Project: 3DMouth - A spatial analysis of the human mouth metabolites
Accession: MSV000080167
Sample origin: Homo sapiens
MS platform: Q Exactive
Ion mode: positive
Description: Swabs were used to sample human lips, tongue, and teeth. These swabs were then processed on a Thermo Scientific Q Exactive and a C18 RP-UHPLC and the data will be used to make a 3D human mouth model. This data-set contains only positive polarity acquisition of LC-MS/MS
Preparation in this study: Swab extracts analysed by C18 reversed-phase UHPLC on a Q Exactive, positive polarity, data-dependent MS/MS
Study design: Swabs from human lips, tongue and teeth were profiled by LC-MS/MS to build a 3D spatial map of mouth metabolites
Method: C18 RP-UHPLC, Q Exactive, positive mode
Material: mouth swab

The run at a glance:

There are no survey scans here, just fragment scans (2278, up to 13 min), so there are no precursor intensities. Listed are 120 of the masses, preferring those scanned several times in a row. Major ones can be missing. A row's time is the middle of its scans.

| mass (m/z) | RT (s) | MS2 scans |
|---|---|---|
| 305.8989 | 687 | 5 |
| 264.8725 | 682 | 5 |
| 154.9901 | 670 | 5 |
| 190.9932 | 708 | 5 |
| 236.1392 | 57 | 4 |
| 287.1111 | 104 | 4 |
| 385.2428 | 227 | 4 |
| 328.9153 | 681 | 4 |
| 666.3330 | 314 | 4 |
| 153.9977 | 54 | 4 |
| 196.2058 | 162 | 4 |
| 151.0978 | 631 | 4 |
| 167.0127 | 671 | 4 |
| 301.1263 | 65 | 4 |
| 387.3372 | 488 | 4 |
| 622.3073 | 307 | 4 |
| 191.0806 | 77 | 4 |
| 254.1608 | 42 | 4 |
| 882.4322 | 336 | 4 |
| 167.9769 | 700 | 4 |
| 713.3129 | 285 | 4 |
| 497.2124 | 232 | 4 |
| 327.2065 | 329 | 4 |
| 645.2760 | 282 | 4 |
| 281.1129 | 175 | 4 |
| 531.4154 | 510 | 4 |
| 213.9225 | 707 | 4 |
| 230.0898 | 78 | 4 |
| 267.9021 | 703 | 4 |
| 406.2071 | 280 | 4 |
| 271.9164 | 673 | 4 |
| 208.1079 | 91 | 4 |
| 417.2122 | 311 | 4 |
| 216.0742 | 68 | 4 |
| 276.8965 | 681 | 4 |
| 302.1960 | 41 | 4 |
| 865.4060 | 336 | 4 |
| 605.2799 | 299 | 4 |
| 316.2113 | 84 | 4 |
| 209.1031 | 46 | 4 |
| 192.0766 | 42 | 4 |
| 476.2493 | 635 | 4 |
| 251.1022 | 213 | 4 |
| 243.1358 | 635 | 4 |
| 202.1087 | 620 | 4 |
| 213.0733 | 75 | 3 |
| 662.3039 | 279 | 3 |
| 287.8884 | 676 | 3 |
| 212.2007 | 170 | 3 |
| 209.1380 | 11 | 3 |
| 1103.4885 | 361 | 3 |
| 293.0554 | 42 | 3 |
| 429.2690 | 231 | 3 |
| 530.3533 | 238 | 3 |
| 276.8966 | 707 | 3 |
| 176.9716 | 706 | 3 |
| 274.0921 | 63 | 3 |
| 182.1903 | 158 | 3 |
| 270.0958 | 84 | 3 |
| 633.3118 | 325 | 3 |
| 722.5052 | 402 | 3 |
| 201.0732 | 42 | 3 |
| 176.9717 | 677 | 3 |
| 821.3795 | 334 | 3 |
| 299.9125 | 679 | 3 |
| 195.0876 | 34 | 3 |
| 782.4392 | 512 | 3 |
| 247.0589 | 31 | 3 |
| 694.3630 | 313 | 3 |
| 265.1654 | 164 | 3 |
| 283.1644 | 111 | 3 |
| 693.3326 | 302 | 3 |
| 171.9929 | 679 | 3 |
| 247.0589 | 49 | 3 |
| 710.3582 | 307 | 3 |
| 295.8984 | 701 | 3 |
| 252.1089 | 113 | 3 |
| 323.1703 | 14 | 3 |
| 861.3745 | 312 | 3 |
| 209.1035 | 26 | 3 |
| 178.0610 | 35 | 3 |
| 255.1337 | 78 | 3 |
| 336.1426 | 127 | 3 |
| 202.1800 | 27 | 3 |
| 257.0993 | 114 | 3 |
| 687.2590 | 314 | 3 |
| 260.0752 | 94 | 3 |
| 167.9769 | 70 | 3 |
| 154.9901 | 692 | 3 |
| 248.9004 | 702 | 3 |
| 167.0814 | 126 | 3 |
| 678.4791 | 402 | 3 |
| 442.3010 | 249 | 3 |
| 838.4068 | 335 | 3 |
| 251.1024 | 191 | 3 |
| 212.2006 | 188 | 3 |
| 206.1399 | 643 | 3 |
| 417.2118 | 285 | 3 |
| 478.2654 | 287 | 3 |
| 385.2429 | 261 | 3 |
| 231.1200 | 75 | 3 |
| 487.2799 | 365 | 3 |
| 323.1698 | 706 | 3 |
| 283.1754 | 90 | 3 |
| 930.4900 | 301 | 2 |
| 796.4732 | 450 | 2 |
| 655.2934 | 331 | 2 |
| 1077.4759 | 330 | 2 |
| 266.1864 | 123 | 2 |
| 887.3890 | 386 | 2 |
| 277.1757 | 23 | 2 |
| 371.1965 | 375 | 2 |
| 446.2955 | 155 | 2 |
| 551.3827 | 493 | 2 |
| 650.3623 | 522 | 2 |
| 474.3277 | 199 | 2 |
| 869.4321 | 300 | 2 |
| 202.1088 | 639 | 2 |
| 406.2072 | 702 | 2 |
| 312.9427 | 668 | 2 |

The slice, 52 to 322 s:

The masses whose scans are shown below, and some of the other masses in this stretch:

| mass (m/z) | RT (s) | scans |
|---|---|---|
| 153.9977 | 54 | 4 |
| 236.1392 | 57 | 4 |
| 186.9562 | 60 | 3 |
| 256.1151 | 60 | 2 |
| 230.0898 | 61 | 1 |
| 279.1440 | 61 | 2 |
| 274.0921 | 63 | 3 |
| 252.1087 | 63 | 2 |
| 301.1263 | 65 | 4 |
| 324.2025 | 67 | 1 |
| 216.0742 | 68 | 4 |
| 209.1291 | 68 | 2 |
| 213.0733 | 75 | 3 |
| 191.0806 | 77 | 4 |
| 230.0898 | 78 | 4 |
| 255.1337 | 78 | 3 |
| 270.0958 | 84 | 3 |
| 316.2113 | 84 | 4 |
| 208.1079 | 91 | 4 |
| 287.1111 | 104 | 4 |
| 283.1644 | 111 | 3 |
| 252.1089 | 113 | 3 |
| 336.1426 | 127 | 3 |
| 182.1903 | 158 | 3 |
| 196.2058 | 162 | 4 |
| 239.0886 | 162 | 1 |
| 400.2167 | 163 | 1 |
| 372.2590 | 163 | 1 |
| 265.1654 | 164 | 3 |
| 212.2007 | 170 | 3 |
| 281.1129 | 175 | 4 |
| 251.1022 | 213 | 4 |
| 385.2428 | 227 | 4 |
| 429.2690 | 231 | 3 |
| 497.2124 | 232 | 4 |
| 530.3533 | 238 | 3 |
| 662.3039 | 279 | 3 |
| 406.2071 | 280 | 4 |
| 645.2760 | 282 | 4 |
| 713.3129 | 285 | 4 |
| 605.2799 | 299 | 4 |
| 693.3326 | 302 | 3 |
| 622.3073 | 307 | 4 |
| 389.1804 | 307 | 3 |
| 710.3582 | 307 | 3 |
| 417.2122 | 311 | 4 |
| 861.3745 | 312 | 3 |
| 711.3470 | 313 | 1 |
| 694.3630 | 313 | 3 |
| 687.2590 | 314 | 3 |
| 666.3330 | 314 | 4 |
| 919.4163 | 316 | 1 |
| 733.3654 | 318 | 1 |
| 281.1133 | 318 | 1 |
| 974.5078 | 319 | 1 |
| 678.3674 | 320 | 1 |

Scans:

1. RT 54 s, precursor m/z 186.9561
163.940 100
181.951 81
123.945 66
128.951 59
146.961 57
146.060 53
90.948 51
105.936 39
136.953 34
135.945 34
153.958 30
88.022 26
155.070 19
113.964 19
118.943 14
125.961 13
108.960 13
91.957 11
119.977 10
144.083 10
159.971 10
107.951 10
Likely inorganic or metal-containing ion.

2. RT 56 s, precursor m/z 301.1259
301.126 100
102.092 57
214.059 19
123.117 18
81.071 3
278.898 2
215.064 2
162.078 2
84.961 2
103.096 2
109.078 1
C13H18N4NaO3+; most likely C13H18N4O3 as [M+Na]+. No structure assigned. Another ion of the same compound would help confirm this.
Peaks:
301.126 precursor
214.059 C9H9N3NaO2+
123.117 C9H15+
102.092 C5H12NO+
81.071 C6H9+

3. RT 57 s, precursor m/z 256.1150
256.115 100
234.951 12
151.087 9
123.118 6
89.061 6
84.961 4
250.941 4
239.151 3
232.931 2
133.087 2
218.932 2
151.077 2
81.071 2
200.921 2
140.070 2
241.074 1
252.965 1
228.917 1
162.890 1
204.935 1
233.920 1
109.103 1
Ion formula C10H19NNaO5+; adduct and structure open. This scan alone may not settle the call.

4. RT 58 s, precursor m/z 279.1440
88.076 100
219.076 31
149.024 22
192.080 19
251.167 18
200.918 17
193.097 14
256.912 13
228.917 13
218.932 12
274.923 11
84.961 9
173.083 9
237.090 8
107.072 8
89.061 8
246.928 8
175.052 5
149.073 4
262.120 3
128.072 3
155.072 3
Appears at about the same time as scan 2, and together they fit one molecule, C13H18N4O3, as [M+Na]+ there and [M+H]+ here. That would make the ion C13H19N4O3+.
Peaks:
219.076 C11H11N2O3+
193.097 C10H13N2O2+
175.052 C9H7N2O2+
173.083 C9H9N4+
149.073 C8H9N2O+
149.024 C8H5O3+
107.072 C4H11O3+
88.076 C4H10NO+

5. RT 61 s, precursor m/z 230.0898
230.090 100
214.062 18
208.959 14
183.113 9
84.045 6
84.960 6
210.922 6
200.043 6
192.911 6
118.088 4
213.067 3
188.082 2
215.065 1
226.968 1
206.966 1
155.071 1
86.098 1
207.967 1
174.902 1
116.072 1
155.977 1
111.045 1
Ion formula probably C10H13N3NaO2+. Another ion of the same compound would help confirm this.

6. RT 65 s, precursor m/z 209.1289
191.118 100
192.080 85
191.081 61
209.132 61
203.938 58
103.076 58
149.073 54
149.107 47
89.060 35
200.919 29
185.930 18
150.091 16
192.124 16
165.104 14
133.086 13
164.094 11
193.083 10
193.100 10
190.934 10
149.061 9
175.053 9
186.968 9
Neutral losses: H2O to 191.118, C2H4O2 to 149.107. Fragments with one fitting formula: 89.060 C4H9O2+. Possible markers: 89.060 (polyethylene glycol unit). No formula scored well. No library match.

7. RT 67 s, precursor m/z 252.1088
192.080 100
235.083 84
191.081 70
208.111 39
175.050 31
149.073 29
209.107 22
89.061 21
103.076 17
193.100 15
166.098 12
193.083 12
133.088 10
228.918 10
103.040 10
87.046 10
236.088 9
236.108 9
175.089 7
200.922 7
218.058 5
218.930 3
C10H14N5O3+; most likely C10H13N5O3 as [M+H]+. No structure assigned.

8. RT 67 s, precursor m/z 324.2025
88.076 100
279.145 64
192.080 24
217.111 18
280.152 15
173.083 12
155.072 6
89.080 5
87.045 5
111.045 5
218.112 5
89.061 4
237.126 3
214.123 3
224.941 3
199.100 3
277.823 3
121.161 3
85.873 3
Neutral losses: C2H7N to 279.145. Fragments with one fitting formula: 88.076 C4H10NO+. Formula candidates: C14H30NO7+ 0.26. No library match.

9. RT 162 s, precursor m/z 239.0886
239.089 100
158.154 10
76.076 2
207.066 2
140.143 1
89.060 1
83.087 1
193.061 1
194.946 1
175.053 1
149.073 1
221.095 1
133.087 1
Fragments with one fitting formula: 89.060 C4H9O2+, 83.087 C6H11+, 76.076 C3H10NO+. No formula scored well. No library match.

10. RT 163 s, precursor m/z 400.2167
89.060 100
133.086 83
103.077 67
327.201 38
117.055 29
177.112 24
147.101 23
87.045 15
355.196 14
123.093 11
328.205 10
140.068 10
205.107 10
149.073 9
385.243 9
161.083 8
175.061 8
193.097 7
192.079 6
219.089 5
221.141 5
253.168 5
Ion formula probably C16H34NO10+. This spectrum alone may not be enough to confirm it.
Peaks:
355.196 C15H31O9+
327.201 C14H31O8+
205.107 C9H17O5+
177.112 C8H17O4+
175.061 C7H11O5+
161.083 C7H13O4+
147.101 C7H15O3+
117.055 C5H9O3+
103.077 C5H11O2+
89.060 C4H9O2+
87.045 C4H7O2+

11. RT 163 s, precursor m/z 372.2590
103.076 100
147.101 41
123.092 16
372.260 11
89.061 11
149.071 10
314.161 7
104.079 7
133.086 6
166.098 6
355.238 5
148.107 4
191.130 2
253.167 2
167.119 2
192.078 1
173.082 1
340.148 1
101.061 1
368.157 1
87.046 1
[M+NH4]+ of C16H34O8, probably COCCOCCOCCOCCOCCOCCOCCOC. Likely class: Organooxygen compounds.
Peaks:
372.260 precursor
147.101 C7H15O3+
103.076 C5H11O2+
89.061 C4H9O2+
Ranked candidates for C16H34O8 [M+NH4]+:
COCCOCCOCCOCCOCCOCCOCCOC, p=79%
something else, p=21%

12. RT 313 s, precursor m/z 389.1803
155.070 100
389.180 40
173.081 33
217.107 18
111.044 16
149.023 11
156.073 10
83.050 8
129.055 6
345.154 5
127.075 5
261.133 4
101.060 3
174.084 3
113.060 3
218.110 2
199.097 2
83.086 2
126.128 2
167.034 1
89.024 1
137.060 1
Ion formula probably C18H29O9+. May be an in-source fragment.
Peaks:
389.180 precursor
345.154 C16H25O8+
261.133 C12H21O6+
217.107 C10H17O5+
173.081 C8H13O4+
149.023 C8H5O3+
129.055 C6H9O3+
127.075 C7H11O2+
111.044 C6H7O2+
83.050 C5H7O+

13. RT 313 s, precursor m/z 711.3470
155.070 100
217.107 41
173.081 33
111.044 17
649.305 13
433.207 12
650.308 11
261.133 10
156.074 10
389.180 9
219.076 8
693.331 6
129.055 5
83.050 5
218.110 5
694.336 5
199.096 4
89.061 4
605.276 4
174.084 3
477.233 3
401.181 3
Ion formula probably C32H55O17+.
Peaks:
693.331 C32H53O16+
649.305 C30H49O15+
433.207 C20H33O10+
389.180 C18H29O9+
261.133 C12H21O6+
217.107 C10H17O5+
173.081 C8H13O4+
129.055 C6H9O3+
111.044 C6H7O2+
83.050 C5H7O+

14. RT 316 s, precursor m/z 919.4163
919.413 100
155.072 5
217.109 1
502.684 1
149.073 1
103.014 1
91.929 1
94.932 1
C41H68NaO21+; most likely C41H68O21 as [M+Na]+. No structure assigned. Another ion of the same compound would help confirm this.
Peaks:
919.413 precursor
217.109 C10H17O5+

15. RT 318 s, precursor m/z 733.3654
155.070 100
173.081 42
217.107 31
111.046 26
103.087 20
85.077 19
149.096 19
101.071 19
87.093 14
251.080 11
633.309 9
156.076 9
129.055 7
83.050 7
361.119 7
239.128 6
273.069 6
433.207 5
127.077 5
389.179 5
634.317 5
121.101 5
Fragments with one fitting formula: 111.046 C6H7O2+, 103.087 C4H11N2O+, 101.071 C4H9N2O+, 87.093 C4H11N2+, 85.077 C4H9N2+. No formula scored well. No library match.

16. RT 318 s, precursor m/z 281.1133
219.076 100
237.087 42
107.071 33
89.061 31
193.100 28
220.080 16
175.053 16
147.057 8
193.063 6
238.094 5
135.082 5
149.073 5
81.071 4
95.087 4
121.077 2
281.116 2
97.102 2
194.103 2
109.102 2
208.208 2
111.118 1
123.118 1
Fragments with one fitting formula: 107.071 C4H11O3+, 89.061 C4H9O2+. Possible markers: 89.061 (polyethylene glycol unit). No formula scored well. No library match.

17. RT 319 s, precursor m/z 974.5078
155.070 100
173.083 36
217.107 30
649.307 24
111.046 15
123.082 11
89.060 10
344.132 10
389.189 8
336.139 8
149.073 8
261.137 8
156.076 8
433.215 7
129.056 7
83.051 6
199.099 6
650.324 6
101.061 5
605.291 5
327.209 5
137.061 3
Ion formula probably C44H80NO22+. This scan alone may not settle the call.
Peaks:
650.324 C26H52NO17+
649.307 C30H49O15+
433.215 C31H29O2+
389.189 C29H25O+
336.139 C24H18NO+
327.209 C25H27+
217.107 C10H17O5+
129.056 C6H9O3+
123.082 C8H11O+
111.046 C6H7O2+
101.061 C5H9O2+
89.060 C4H9O2+
83.051 C5H7O+

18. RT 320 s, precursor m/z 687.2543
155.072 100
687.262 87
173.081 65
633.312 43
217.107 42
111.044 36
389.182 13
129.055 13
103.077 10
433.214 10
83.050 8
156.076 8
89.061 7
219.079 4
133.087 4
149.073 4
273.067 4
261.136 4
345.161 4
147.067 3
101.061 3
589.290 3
Fragments with one fitting formula: 103.077 C5H11O2+, 89.061 C4H9O2+. No formula scored well. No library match.

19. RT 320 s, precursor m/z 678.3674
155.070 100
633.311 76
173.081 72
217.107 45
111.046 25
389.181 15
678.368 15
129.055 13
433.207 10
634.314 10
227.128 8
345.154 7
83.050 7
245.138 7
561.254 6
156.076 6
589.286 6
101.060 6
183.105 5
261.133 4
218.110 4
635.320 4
Ion formula probably C39H52NO9+. This scan alone may not settle the call.
Peaks:
678.368 precursor
633.311 C37H45O9+
589.286 C35H41O8+
561.254 C33H37O8+
389.181 C18H29O9+
345.154 C16H25O8+
261.133 C12H21O6+
245.138 C12H21O5+
227.128 C12H19O4+
217.107 C10H17O5+
173.081 C8H13O4+
129.055 C6H9O3+
111.046 C6H7O2+
101.060 C5H9O2+
83.050 C5H7O+
Ranked candidates for C39H48O9 [M+NH4]+:
CC(C)(c1ccc(OCC(O)CO)cc1)c1ccc(OCC(O)COc2ccc(C(C)(C)c3ccc(OCC(O)CO)cc3)cc2)cc1, p=34%
COC(O)COc1ccc(C(C)(C)c2ccc(OCC(O)COc3ccc(C(C)(C)c4ccc(OCC(O)OC)cc4)cc3)cc2)cc1, p=6%
something else, p=60%

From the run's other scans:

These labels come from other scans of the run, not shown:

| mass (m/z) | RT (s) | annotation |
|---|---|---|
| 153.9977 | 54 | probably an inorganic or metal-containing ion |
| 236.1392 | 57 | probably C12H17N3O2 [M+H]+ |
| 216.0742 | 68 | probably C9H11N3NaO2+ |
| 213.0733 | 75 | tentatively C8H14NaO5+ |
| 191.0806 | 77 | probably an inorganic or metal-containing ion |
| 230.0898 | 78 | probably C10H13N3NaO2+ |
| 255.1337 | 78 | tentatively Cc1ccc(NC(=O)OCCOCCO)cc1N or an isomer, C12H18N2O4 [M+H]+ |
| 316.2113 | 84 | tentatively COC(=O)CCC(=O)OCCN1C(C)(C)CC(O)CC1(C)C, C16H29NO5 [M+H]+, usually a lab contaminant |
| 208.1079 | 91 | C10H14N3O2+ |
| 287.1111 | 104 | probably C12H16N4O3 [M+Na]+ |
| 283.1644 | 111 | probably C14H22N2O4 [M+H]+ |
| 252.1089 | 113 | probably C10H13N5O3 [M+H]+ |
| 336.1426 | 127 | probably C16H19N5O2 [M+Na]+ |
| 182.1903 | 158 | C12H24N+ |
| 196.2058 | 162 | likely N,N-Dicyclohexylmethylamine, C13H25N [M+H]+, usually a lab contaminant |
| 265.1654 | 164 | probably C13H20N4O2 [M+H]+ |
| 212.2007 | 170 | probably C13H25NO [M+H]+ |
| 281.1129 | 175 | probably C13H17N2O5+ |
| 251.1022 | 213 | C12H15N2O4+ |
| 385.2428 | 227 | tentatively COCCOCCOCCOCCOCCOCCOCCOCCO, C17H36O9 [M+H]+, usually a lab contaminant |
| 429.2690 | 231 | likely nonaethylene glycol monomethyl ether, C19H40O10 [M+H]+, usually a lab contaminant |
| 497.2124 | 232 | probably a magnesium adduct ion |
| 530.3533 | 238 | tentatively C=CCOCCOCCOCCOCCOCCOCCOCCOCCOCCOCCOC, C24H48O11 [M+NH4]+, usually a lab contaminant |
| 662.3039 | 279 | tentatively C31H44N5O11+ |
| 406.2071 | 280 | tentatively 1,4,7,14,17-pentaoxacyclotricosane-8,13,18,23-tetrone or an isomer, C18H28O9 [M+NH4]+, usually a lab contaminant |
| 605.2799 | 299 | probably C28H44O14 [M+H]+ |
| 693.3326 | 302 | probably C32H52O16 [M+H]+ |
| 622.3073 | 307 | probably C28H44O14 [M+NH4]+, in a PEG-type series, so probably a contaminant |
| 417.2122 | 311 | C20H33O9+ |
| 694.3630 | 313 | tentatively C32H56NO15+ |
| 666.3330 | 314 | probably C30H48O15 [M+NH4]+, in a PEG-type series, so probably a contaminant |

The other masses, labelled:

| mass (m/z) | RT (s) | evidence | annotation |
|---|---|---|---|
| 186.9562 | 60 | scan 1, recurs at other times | probably an inorganic or metal-containing ion (perhaps background, or a peak's tail) |
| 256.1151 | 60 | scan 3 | probably C10H19NNaO5+ |
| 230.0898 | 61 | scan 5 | tentatively C10H13N3NaO2+ |
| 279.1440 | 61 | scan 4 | probably C13H18N4O3 [M+H]+ |
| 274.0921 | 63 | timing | probably [M+Na]+ of the molecule that gives 252.1087 (C10H13N5O3) |
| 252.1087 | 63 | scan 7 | probably C10H13N5O3 [M+H]+ |
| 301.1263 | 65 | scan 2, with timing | probably [M+Na]+ of the molecule that gives 279.1440 (C13H18N4O3) |
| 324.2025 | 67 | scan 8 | not assigned |
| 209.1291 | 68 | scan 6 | not assigned |
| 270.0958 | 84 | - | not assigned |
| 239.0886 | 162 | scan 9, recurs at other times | not assigned (perhaps background, or a peak's tail) |
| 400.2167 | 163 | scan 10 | tentatively C16H34NO10+ |
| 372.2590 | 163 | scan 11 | likely COCCOCCOCCOCCOCCOCCOCCOC, C16H34O8 [M+NH4]+, usually a lab contaminant |
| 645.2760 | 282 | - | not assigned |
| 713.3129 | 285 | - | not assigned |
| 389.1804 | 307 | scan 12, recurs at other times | tentatively C18H29O9+ (perhaps background, or a peak's tail) |
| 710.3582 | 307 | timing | probably [M+NH4]+ of the molecule that gives 693.3326 (C32H52O16) |
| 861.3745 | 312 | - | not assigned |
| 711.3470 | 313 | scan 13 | tentatively C32H55O17+ |
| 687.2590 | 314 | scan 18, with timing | probably [M+K]+ of the molecule that gives 666.3330 (C30H48O15), in a PEG-type series, so probably a contaminant |
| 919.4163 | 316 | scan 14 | probably C41H68O21 [M+Na]+ |
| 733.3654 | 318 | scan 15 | not assigned |
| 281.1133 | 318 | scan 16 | not assigned |
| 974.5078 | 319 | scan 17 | tentatively C44H80NO22+ |
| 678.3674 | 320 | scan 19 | tentatively C39H52NO9+ |

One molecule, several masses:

- At 61 s, 2 masses probably come from one molecule, C13H18N4O3: 279.1440 [M+H]+ and 301.1263 [M+Na]+.
- At 63 s, 2 masses probably come from one molecule, C10H13N5O3: 252.1087 [M+H]+ and 274.0921 [M+Na]+.
- At 302 s, 2 masses probably come from one molecule, C32H52O16: 693.3326 [M+H]+ and 710.3582 [M+NH4]+.
- At 314 s, 2 masses probably come from one molecule, C30H48O15, in a PEG-type series, so probably a contaminant: 666.3330 [M+NH4]+ and 687.2590 [M+K]+.